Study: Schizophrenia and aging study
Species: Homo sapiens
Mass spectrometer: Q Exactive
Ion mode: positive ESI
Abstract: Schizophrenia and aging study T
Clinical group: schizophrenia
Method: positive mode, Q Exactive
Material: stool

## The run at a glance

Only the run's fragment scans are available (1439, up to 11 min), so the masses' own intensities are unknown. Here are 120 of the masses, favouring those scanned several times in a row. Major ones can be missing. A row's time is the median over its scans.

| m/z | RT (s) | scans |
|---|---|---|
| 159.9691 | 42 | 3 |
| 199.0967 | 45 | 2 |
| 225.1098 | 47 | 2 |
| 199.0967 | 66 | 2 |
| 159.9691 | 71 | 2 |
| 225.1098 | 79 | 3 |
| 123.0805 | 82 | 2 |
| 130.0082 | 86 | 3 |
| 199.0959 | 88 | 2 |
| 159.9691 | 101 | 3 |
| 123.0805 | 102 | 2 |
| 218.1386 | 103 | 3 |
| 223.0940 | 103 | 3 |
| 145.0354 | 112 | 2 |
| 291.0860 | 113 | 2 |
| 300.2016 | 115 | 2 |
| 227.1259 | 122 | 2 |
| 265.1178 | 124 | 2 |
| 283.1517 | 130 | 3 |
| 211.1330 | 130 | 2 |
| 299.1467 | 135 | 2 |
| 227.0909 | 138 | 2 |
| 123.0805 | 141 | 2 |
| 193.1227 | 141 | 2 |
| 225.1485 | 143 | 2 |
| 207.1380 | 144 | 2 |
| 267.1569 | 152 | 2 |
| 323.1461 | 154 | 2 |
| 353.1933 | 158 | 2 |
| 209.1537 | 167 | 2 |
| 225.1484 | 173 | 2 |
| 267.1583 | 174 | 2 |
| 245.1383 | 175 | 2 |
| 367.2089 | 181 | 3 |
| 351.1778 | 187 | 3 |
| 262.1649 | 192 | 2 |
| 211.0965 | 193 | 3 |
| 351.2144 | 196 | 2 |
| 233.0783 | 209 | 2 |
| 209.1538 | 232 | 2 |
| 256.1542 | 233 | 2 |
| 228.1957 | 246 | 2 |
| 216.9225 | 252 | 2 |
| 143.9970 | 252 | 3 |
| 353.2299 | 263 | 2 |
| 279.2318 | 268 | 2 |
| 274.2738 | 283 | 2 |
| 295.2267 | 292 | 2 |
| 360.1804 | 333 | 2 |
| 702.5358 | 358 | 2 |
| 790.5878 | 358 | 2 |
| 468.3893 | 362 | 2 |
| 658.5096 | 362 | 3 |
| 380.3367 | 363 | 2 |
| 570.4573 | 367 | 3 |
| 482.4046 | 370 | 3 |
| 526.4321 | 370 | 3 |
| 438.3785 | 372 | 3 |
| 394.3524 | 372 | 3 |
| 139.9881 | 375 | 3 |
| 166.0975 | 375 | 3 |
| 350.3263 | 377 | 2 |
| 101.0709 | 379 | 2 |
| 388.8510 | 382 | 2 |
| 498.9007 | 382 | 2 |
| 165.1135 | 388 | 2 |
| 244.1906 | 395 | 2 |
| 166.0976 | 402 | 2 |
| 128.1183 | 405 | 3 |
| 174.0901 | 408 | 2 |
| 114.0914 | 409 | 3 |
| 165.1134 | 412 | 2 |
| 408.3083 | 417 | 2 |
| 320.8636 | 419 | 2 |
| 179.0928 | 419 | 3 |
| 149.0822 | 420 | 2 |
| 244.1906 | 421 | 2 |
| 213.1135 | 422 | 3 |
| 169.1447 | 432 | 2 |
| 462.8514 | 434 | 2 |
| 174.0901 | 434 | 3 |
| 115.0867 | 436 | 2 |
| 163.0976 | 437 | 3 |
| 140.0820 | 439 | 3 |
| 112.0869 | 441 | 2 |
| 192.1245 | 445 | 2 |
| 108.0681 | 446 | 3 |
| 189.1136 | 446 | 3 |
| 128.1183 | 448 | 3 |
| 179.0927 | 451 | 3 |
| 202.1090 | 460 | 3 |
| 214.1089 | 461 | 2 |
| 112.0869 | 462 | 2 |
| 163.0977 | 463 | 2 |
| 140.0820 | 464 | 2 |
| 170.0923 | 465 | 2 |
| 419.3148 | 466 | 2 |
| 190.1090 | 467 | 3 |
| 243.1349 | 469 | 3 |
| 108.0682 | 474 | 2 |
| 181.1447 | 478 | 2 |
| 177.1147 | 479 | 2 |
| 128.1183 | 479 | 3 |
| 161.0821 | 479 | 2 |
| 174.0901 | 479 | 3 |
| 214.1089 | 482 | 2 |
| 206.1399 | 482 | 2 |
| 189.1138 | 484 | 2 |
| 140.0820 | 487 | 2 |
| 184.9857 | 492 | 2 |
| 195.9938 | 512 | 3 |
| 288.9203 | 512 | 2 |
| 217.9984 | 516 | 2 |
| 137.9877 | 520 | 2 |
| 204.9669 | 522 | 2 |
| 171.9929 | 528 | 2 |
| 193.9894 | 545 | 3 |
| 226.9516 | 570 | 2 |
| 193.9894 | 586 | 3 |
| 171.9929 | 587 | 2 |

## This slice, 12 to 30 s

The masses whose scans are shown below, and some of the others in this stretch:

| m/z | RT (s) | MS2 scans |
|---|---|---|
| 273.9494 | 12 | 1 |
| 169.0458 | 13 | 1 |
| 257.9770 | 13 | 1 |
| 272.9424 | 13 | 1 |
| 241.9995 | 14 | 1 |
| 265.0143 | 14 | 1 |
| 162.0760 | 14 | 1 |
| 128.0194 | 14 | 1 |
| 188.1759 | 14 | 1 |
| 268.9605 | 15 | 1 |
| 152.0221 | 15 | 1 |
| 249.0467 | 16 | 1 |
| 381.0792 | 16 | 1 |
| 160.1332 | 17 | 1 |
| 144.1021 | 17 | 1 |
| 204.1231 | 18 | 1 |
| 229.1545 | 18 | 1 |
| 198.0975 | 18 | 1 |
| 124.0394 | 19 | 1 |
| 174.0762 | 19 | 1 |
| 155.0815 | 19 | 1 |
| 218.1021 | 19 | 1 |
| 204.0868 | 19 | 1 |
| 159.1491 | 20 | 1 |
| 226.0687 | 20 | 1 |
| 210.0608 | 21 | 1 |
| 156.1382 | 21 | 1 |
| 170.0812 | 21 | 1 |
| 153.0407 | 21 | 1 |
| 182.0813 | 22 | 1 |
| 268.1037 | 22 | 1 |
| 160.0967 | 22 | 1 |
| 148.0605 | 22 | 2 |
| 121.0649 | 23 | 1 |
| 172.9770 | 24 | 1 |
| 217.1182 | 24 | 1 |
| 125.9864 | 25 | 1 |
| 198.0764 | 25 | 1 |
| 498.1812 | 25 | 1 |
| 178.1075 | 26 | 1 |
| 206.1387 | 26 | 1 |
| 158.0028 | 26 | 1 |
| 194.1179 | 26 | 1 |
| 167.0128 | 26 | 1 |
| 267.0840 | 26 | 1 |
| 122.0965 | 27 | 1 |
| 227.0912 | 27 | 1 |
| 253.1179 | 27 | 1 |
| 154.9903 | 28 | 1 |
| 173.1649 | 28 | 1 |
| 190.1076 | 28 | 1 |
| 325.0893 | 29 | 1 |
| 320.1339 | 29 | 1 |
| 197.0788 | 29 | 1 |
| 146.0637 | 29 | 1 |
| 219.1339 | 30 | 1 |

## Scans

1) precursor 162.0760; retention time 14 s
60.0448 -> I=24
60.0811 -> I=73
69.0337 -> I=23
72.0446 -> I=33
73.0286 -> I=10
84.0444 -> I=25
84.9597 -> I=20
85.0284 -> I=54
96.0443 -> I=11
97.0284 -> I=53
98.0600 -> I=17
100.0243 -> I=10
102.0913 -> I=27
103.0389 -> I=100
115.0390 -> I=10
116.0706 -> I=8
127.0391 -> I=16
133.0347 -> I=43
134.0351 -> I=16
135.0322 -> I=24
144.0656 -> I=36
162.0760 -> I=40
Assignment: Ion formula C6H12NO4+; adduct and structure open. (p = 1.00).
Annotated peaks: m/z 162.0760 C6H12NO4+ precursor; m/z 144.0656 C6H10NO3+ (loss of H2O); m/z 127.0391 C6H7O3+ (loss of H2O + NH3); m/z 116.0706 C5H10NO2+ (loss of CH2O2); m/z 115.0390 C5H7O3+ (loss of CH5NO); m/z 103.0389 C4H7O3+ (loss of C2H5NO); m/z 98.0600 C5H8NO+ (loss of CH2O2 + H2O); m/z 97.0284 C5H5O2+; m/z 96.0443 C5H6NO+; m/z 85.0284 C4H5O2+ (loss of C2H7NO2); m/z 84.0444 C4H6NO+ (loss of C2H6O3); m/z 73.0286 C3H5O2+ (loss of C3H7NO2); m/z 72.0446 C3H6NO+ (loss of C3H6O3); m/z 69.0337 C4H5O+ (loss of C2H7NO3); m/z 60.0811 C3H10N+; m/z 60.0448 C2H6NO+

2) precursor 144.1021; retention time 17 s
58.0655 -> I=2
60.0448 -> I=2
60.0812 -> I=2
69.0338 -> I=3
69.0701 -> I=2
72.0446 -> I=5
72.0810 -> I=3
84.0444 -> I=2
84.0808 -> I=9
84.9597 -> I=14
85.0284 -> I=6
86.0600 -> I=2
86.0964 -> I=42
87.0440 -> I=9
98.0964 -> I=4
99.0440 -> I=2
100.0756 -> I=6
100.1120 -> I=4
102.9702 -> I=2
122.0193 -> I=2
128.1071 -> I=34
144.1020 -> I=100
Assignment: Ion formula C7H14NO2+; adduct and structure open. (p = 0.93).
Annotated peaks: m/z 144.1020 C7H14NO2+ precursor; m/z 100.1120 C6H14N+ (loss of CO2); m/z 100.0756 C5H10NO+ (loss of C2H4O); m/z 99.0440 C5H7O2+ (loss of C2H7N); m/z 98.0964 C6H12N+ (loss of CH2O2); m/z 87.0440 C4H7O2+ (loss of C3H7N); m/z 86.0964 C5H12N+ (loss of C2H2O2); m/z 86.0600 C4H8NO+ (loss of C3H6O); m/z 85.0284 C4H5O2+ (loss of C3H9N); m/z 84.0808 C5H10N+ (loss of C2H4O2); m/z 84.0444 C4H6NO+ (loss of C3H8O); m/z 72.0810 C4H10N+ (loss of C3H4O2); m/z 72.0446 C3H6NO+ (loss of C4H8O); m/z 69.0701 C5H9+ (loss of C2H5NO2); m/z 69.0338 C4H5O+ (loss of C3H9NO); m/z 60.0812 C3H10N+ (loss of C4H4O2); m/z 60.0448 C2H6NO+ (loss of C5H8O); m/z 58.0655 C3H8N+ (loss of C4H6O2)

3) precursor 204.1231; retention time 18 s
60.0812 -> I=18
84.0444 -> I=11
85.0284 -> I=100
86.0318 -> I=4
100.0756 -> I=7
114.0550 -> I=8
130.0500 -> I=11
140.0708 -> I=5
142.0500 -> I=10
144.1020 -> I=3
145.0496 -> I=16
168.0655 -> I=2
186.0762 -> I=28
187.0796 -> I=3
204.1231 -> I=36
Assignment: Tentative: Acetylcarnitine (C9H18NO4, [M]+), CC(=O)OC(CC(=O)O)C[N+](C)(C)C, or a close isomer. Lipid shorthand: CAR 2:0. Belongs to Lipids and lipid-like molecules > Fatty Acyls.
Annotated peaks: m/z 204.1231 C9H18NO4+ precursor; m/z 145.0496 C6H9O4+ (loss of C3H9N); m/z 144.1020 C7H14NO2+ (loss of C2H4O2); m/z 85.0284 C4H5O2+; m/z 60.0812 C3H10N+

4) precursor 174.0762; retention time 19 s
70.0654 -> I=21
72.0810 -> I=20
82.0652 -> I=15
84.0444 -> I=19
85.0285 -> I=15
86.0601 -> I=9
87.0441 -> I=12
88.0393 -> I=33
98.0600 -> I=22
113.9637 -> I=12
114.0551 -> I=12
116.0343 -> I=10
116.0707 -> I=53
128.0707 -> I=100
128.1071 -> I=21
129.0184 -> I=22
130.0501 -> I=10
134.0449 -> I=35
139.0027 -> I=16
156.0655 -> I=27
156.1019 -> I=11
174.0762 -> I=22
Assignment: C7H12NO4+; most likely C7H11NO4 as [M+H]+. No structure assigned. (p = 0.84). Class: Carboxylic acids and derivatives.
Chance of each structure for C7H11NO4 [M+H]+: 2-(prop-1-en-2-ylamino)butanedioic acid, C=C(C)NC(CC(=O)O)C(=O)O 0.12; other 0.88
Annotated peaks: m/z 174.0762 C7H12NO4+ precursor; m/z 156.0655 C7H10NO3+ (loss of H2O); m/z 134.0449 C4H8NO4+ (loss of C3H4); m/z 130.0501 C5H8NO3+ (loss of C2H4O); m/z 129.0184 C5H5O4+ (loss of C2H7N); m/z 128.0707 C6H10NO2+ (loss of CH2O2); m/z 116.0707 C5H10NO2+ (loss of C2H2O2); m/z 116.0343 C4H6NO3+ (loss of C3H6O); m/z 114.0551 C5H8NO2+ (loss of C2H4O2); m/z 98.0600 C5H8NO+ (loss of C2H4O3); m/z 88.0393 C3H6NO2+ (loss of C4H6O2); m/z 87.0441 C4H7O2+ (loss of C3H5NO2); m/z 86.0601 C4H8NO+ (loss of C3H4O3); m/z 85.0285 C4H5O2+ (loss of C3H7NO2); m/z 84.0444 C4H6NO+ (loss of C3H6O3); m/z 82.0652 C5H8N+ (loss of C2H4O4); m/z 72.0810 C4H10N+; m/z 70.0654 C4H8N+

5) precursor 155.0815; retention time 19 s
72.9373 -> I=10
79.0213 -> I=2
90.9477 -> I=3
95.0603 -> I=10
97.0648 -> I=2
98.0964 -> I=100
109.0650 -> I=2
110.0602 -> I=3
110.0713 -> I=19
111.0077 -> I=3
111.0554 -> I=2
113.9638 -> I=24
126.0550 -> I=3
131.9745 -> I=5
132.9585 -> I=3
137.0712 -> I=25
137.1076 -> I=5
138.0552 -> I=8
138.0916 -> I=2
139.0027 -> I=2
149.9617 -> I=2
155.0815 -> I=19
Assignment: C7H11N2O2+; most likely C7H10N2O2 as [M+H]+. No structure assigned. Much of the strong signal is not assigned to this ion.

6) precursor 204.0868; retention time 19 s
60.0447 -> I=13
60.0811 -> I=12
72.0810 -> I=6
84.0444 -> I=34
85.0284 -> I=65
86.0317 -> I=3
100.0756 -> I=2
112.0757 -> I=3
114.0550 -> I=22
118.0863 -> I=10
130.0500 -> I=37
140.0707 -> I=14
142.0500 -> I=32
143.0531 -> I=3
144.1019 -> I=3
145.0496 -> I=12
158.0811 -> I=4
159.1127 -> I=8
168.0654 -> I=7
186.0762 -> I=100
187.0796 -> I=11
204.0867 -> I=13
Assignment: C8H14NO5+; most likely C8H13NO5 as [M+H]+. No structure assigned. (p = 0.82).
Annotated peaks: m/z 204.0867 C8H14NO5+ precursor; m/z 186.0762 C8H12NO4+ (loss of H2O); m/z 168.0654 C8H10NO3+ (loss of 2 H2O); m/z 145.0496 C6H9O4+ (loss of C2H5NO); m/z 142.0500 C6H8NO3+ (loss of C2H6O2); m/z 140.0707 C7H10NO2+ (loss of CH2O2 + H2O); m/z 130.0500 C5H8NO3+ (loss of C3H6O2); m/z 118.0863 C5H12NO2+ (loss of C3H2O3); m/z 114.0550 C5H8NO2+ (loss of C3H6O3); m/z 85.0284 C4H5O2+; m/z 84.0444 C4H6NO+; m/z 72.0810 C4H10N+; m/z 60.0811 C3H10N+; m/z 60.0447 C2H6NO+

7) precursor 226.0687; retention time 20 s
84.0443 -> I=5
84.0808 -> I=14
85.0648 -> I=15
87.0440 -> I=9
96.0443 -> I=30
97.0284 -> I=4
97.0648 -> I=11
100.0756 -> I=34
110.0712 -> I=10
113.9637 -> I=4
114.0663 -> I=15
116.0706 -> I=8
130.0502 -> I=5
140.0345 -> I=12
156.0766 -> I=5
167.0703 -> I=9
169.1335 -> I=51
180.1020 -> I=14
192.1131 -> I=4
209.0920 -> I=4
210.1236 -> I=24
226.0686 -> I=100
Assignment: Elutes with scan 6, and the two masses fit one molecule, C8H13NO5, as [M+H]+ there and [M+Na]+ here. So this ion is probably C8H13NNaO5+.
Annotated peaks: m/z 226.0686 C8H13NNaO5+ precursor; m/z 140.0345 C6H6NO3+; m/z 130.0502 C5H8NO3+ (loss of C3H5NaO2); m/z 116.0706 C5H10NO2+; m/z 100.0756 C5H10NO+; m/z 97.0648 C6H9O+; m/z 97.0284 C5H5O2+; m/z 96.0443 C5H6NO+; m/z 87.0440 C4H7O2+; m/z 85.0648 C5H9O+; m/z 84.0808 C5H10N+; m/z 84.0443 C4H6NO+

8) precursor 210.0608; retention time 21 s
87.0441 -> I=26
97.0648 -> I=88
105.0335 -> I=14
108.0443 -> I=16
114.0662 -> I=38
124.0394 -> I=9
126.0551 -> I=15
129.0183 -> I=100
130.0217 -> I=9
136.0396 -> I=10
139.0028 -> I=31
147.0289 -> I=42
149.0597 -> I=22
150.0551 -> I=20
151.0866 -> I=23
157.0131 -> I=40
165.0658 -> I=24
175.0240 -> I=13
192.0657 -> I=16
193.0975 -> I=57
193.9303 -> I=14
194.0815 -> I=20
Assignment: [M+NH4]+ of C6H8O7; a weak lead is Citric acid, O=C(O)CC(O)(CC(=O)O)C(=O)O or something close to it.

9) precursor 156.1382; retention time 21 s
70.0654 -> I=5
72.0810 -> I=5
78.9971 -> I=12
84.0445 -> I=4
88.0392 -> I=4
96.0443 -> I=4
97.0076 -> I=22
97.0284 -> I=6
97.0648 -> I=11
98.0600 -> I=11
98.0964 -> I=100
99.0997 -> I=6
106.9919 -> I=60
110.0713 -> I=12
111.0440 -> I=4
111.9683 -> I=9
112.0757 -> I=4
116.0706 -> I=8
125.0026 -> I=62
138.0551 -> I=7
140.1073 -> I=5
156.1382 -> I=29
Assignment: C9H18NO+; most likely C9H17NO as [M+H]+. No structure assigned.

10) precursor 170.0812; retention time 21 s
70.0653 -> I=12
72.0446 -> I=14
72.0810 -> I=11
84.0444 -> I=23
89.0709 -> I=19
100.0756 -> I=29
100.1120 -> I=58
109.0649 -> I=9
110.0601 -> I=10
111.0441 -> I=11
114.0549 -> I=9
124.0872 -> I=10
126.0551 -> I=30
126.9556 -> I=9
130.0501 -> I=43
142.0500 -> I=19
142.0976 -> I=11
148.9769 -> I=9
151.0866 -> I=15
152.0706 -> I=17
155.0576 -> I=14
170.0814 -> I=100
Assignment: Ion formula C8H12NO3+; adduct and structure open. (p = 1.00).
Annotated peaks: m/z 170.0814 C8H12NO3+ precursor; m/z 155.0576 C7H9NO3+•; m/z 152.0706 C8H10NO2+ (loss of H2O); m/z 142.0500 C6H8NO3+ (loss of C2H4); m/z 130.0501 C5H8NO3+ (loss of C3H4); m/z 126.0551 C6H8NO2+ (loss of C2H4O); m/z 114.0549 C5H8NO2+ (loss of C3H4O); m/z 111.0441 C6H7O2+ (loss of C2H5NO); m/z 110.0601 C6H8NO+ (loss of C2H4O2); m/z 109.0649 C7H9O+ (loss of CH3NO2); m/z 100.0756 C5H10NO+ (loss of C3H2O2); m/z 84.0444 C4H6NO+ (loss of C4H6O2); m/z 72.0810 C4H10N+ (loss of C4H2O3); m/z 72.0446 C3H6NO+ (loss of C5H6O2); m/z 70.0653 C4H8N+

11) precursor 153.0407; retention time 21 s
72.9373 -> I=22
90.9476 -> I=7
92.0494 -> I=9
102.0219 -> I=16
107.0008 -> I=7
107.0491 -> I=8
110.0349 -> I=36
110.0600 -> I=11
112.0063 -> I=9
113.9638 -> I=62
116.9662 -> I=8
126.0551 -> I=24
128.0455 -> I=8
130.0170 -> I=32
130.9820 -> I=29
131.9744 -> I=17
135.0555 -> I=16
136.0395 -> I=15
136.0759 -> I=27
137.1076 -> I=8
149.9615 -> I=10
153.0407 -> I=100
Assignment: C5H5N4O2+; most likely C5H4N4O2 as [M+H]+. No structure assigned.

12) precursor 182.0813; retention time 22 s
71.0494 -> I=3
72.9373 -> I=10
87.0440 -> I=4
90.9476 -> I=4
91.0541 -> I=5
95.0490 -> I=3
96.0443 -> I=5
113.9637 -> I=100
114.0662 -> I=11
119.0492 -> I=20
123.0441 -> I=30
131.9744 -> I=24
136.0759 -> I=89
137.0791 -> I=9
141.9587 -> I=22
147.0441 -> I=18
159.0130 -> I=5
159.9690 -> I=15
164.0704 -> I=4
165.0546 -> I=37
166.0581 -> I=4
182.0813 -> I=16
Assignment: Ion formula C9H12NO3+; adduct and structure open. (p = 1.00). Class: Carboxylic acids and derivatives.
Annotated peaks: m/z 182.0813 C9H12NO3+ precursor; m/z 165.0546 C9H9O3+ (loss of NH3); m/z 147.0441 C9H7O2+ (loss of H2O + NH3); m/z 136.0759 C8H10NO+ (loss of CH2O2); m/z 123.0441 C7H7O2+ (loss of C2H5NO); m/z 119.0492 C8H7O+ (loss of CH5NO2); m/z 96.0443 C5H6NO+ (loss of C4H6O2); m/z 91.0541 C7H7+ (loss of C2H5NO3); m/z 87.0440 C4H7O2+ (loss of C5H5NO)

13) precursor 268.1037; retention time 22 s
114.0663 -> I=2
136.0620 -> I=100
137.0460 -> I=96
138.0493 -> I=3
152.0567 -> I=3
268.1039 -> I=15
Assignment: [M+H]+ of C10H13N5O4, probably Adenosine, Nc1ncnc2c1ncn2C1OC(CO)C(O)C1O. (p = 0.80). Class: Purine nucleosides.
Chance of each structure for C10H13N5O4 [M+H]+: Adenosine, Nc1ncnc2c1ncn2C1OC(CO)C(O)C1O 0.80; other 0.20
Annotated peaks: m/z 268.1039 C10H14N5O4+ precursor; m/z 137.0460 C5H5N4O+; m/z 136.0620 C5H6N5+ protonated adenine

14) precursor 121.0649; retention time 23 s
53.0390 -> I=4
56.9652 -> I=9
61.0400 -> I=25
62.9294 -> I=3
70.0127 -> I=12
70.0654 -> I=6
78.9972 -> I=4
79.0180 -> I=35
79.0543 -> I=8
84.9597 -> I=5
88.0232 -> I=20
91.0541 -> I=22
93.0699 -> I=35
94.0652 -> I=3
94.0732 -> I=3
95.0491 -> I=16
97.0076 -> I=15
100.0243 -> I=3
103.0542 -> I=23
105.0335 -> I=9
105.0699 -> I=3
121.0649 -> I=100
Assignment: Precursor loses H2O to 103.0542, CO to 93.0699, CH2O to 91.0541, C3H6 to 79.0180. Low-mass fragments fit 105.0699 C8H9+, 103.0542 C8H7+, 95.0491 C6H7O+, 93.0699 C7H9+, 91.0541 C7H7+, 79.0543 C6H7+, 79.0180 C5H3O+, 53.0390 C4H5+. Commonly read as 91.0541 (benzyl or tropylium), though other structures fit.

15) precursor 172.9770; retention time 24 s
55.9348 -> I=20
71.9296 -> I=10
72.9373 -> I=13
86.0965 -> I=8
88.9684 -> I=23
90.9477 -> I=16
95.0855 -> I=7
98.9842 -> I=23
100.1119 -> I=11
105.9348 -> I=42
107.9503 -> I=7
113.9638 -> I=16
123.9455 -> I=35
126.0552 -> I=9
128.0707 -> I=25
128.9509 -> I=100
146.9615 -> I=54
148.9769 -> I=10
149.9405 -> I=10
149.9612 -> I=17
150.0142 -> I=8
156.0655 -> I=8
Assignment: Reads as inorganic or metal-containing ion. (p = 0.80)

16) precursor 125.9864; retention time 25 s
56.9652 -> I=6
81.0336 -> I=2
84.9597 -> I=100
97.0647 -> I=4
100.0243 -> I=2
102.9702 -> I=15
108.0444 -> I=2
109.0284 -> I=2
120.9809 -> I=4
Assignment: Probably not a sample metabolite as such: calcium adduct ion, CaC3H4NO2+. (p = 0.65)

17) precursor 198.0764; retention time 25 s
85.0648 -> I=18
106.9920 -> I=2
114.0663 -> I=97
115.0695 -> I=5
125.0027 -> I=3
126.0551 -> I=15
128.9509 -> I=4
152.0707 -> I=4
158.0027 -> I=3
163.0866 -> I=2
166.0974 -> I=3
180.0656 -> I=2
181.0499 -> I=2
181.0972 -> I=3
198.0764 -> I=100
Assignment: Ion formula probably C9H12NO4+. This scan alone may not settle the call.

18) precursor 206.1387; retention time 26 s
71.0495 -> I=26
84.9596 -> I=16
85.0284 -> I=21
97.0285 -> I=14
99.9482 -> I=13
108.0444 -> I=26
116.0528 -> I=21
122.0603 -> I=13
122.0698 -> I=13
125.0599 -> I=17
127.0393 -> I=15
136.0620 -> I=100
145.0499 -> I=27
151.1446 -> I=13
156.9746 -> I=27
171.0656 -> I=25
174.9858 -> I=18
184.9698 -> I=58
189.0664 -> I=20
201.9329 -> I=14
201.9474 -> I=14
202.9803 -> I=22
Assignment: Low-mass fragments fit 136.0620 C5H6N5+, 71.0495 C4H7O+. Commonly read as 136.0620 (protonated adenine), though other structures fit.

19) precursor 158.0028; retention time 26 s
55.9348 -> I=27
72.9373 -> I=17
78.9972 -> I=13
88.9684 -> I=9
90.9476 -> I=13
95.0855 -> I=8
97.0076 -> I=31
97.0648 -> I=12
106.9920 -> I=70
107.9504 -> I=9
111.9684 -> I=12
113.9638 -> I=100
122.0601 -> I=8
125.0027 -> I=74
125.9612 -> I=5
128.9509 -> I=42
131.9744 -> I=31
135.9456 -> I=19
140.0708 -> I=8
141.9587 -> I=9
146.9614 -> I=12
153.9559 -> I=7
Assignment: Probably not a sample metabolite as such: iron adduct ion, FeC5H10O2+. (p = 0.97)

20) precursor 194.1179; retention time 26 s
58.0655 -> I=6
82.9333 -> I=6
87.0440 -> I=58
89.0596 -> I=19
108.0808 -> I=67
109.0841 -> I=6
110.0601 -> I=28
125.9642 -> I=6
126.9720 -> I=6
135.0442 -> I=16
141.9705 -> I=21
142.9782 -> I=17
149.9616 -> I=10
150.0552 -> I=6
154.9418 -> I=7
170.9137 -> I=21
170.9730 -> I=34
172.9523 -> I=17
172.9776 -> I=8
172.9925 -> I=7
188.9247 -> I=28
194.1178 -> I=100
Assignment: Ion formula probably C11H16NO2+. (p = 0.84).
Annotated peaks: m/z 194.1178 C11H16NO2+ precursor; m/z 150.0552 C8H8NO2+ (loss of C3H8); m/z 135.0442 C8H7O2+ (loss of C3H9N); m/z 110.0601 C6H8NO+ (loss of C5H8O); m/z 108.0808 C7H10N+ (loss of C4H6O2); m/z 87.0440 C4H7O2+; m/z 58.0655 C3H8N+

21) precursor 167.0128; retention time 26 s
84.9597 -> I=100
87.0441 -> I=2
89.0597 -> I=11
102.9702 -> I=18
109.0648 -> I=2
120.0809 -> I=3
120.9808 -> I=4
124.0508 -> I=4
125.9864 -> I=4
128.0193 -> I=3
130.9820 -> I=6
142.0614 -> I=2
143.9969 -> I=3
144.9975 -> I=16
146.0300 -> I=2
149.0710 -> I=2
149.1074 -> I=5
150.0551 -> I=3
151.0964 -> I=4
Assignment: Reads as inorganic or metal-containing ion. (p = 0.80)

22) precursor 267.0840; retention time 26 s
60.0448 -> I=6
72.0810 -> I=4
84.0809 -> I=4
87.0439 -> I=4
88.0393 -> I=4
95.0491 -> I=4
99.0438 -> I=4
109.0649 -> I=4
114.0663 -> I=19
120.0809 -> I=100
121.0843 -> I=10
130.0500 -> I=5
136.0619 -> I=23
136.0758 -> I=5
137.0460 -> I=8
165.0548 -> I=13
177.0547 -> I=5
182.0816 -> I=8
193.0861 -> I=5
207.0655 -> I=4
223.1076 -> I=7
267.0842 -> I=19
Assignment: Low-mass fragments fit 137.0460 C5H5N4O+, 136.0758 C8H10NO+, 136.0619 C5H6N5+, 120.0809 C8H10N+, 114.0663 C4H8N3O+, 60.0448 C2H6NO+. Commonly read as 136.0619 (protonated adenine), 120.0809 (phenylalanine immonium), though other structures fit.

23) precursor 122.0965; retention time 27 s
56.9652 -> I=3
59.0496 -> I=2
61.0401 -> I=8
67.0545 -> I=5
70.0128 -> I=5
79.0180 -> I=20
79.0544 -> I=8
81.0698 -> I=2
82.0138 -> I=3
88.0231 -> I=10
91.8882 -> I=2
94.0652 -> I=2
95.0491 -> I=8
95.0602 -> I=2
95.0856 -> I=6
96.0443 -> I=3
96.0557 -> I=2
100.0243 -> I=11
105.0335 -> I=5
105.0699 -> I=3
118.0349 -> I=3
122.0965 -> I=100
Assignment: Ion formula C8H12N+; adduct and structure open. This scan alone may not settle the call.

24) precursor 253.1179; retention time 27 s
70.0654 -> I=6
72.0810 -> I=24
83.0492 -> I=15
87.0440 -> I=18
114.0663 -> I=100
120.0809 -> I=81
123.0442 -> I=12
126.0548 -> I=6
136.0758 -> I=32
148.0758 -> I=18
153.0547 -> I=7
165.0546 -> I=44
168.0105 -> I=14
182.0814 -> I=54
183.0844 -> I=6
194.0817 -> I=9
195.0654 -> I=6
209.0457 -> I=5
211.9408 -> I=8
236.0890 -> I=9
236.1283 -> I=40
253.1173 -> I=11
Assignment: Ion formula probably C12H17N2O4+. (p = 0.58). Class: Carboxylic acids and derivatives.
Chance of each structure for C12H16N2O4 [M+H]+: CC(N)C(=O)NC(Cc1ccc(O)cc1)C(=O)O 0.38; H-Beta-Ala-Tyr-OH, NCCC(=O)NC(Cc1ccc(O)cc1)C(=O)O 0.06; other 0.56
Annotated peaks: m/z 253.1173 C12H17N2O4+ precursor; m/z 195.0654 C10H11O4+ (loss of C2H6N2); m/z 194.0817 C10H12NO3+ (loss of C2H5NO); m/z 182.0814 C9H12NO3+ (loss of C3H5NO); m/z 165.0546 C9H9O3+ (loss of C3H8N2O); m/z 153.0547 C8H9O3+; m/z 148.0758 C9H10NO+; m/z 136.0758 C8H10NO+; m/z 126.0548 C6H8NO2+; m/z 123.0442 C7H7O2+; m/z 120.0809 C8H10N+; m/z 87.0440 C4H7O2+; m/z 83.0492 C5H7O+; m/z 72.0810 C4H10N+; m/z 70.0654 C4H8N+

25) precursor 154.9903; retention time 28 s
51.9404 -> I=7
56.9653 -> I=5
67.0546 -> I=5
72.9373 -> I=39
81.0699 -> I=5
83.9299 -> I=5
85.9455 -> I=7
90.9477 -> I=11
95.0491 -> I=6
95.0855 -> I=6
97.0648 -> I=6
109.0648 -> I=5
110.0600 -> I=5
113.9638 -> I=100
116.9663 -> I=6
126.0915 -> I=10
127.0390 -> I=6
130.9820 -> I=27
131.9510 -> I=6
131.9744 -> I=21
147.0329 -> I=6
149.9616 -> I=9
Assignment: Reads as inorganic or metal-containing ion. (p = 0.80)

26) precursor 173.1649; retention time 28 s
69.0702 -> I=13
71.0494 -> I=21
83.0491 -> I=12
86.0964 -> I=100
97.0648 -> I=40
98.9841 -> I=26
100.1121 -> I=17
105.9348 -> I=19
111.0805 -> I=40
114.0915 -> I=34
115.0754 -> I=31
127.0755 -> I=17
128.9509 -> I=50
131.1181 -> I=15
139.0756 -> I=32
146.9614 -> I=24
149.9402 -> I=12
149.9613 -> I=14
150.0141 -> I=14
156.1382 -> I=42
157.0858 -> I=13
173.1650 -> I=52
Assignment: C9H21N2O+; most likely C9H20N2O as [M+H]+. No structure assigned. Much of the strong signal is not assigned to this ion.

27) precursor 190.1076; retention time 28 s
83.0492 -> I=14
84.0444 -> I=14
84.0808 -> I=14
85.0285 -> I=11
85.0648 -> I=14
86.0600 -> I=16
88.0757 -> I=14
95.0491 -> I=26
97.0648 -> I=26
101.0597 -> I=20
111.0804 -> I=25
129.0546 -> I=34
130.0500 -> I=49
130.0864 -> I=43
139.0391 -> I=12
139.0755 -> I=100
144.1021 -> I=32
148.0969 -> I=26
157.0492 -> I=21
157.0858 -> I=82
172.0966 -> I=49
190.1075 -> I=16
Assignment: Ion formula C8H16NO4+; adduct and structure open. (p = 0.99). Class: Carboxylic acids and derivatives.
Annotated peaks: m/z 190.1075 C8H16NO4+ precursor; m/z 172.0966 C8H14NO3+ (loss of H2O); m/z 148.0969 C6H14NO3+ (loss of C2H2O); m/z 144.1021 C7H14NO2+ (loss of CH2O2); m/z 130.0864 C6H12NO2+ (loss of C2H4O2); m/z 130.0500 C5H8NO3+ (loss of C3H8O); m/z 129.0546 C6H9O3+ (loss of C2H7NO); m/z 111.0804 C7H11O+ (loss of CH5NO3); m/z 101.0597 C5H9O2+ (loss of C3H7NO2); m/z 97.0648 C6H9O+ (loss of C2H7NO3); m/z 95.0491 C6H7O+; m/z 88.0757 C4H10NO+; m/z 86.0600 C4H8NO+; m/z 85.0648 C5H9O+; m/z 85.0285 C4H5O2+; m/z 84.0808 C5H10N+; m/z 84.0444 C4H6NO+; m/z 83.0492 C5H7O+

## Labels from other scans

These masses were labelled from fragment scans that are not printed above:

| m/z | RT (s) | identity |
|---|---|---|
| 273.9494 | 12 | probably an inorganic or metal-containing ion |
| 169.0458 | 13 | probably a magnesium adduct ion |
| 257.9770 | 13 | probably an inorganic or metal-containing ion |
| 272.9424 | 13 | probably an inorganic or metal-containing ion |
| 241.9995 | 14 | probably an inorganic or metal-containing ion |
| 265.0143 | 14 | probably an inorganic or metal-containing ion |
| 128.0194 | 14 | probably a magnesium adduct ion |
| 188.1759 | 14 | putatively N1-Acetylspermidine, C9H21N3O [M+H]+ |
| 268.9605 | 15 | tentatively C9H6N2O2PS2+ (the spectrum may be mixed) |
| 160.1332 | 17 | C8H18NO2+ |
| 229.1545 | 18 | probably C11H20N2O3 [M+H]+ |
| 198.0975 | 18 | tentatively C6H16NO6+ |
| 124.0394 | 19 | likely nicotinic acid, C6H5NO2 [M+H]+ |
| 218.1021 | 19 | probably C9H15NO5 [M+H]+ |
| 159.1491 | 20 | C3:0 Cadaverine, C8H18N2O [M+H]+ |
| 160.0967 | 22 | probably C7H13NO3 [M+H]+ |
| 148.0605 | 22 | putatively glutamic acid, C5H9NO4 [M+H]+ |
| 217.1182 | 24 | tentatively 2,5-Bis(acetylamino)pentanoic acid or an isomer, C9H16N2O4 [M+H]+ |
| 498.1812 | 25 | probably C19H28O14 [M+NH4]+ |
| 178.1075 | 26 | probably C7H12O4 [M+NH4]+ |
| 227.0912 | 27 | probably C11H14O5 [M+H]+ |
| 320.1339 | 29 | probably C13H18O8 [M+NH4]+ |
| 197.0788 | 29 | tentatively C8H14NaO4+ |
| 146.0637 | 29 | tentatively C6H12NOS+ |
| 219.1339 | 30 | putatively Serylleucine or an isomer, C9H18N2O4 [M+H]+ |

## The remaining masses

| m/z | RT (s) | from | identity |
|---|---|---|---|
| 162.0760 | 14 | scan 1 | C6H12NO4+ |
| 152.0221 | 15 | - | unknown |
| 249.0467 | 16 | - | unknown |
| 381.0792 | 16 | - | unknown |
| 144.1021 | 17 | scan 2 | C7H14NO2+ |
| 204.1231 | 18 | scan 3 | tentatively Acetylcarnitine or an isomer, C9H18NO4 [M]+ |
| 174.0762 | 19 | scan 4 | probably C7H11NO4 [M+H]+ |
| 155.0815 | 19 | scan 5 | probably C7H10N2O2 [M+H]+ (the spectrum may be mixed) |
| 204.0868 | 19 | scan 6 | probably C8H13NO5 [M+H]+ |
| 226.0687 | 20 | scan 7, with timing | probably [M+Na]+ of the molecule that gives 204.0868 (C8H13NO5) |
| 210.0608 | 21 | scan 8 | tentatively Citric acid or an isomer, C6H8O7 [M+NH4]+ |
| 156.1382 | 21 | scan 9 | probably C9H17NO [M+H]+ |
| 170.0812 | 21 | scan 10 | C8H12NO3+ |
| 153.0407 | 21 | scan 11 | probably C5H4N4O2 [M+H]+ |
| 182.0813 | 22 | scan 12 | C9H12NO3+ |
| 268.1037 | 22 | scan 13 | likely Adenosine, C10H13N5O4 [M+H]+ |
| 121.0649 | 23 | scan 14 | unknown |
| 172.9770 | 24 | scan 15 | probably an inorganic or metal-containing ion |
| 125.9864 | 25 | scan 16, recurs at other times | probably a calcium adduct ion (perhaps background, or a peak's tail) |
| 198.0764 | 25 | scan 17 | tentatively C9H12NO4+ |
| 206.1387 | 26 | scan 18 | unknown |
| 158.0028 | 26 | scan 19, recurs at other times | probably an iron adduct ion (perhaps background, or a peak's tail) |
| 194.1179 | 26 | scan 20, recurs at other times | tentatively C11H16NO2+ (perhaps background, or a peak's tail) |
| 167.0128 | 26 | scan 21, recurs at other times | probably an inorganic or metal-containing ion (perhaps background, or a peak's tail) |
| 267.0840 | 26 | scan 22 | unknown |
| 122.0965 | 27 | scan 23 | probably C8H12N+ |
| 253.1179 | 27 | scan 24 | tentatively C12H17N2O4+ |
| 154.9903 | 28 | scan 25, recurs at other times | probably an inorganic or metal-containing ion (perhaps background, or a peak's tail) |
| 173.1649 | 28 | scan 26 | probably C9H20N2O [M+H]+ (the spectrum may be mixed) |
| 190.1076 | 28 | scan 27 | C8H16NO4+ |
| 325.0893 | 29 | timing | probably [M+Na]+ of the molecule that gives 320.1339 (C13H18O8) |

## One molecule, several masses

- At 19 s, 2 masses probably come from one molecule, C8H13NO5: 204.0868 [M+H]+ and 226.0687 [M+Na]+.
- At 29 s, 2 masses probably come from one molecule, C13H18O8: 320.1339 [M+NH4]+ and 325.0893 [M+Na]+.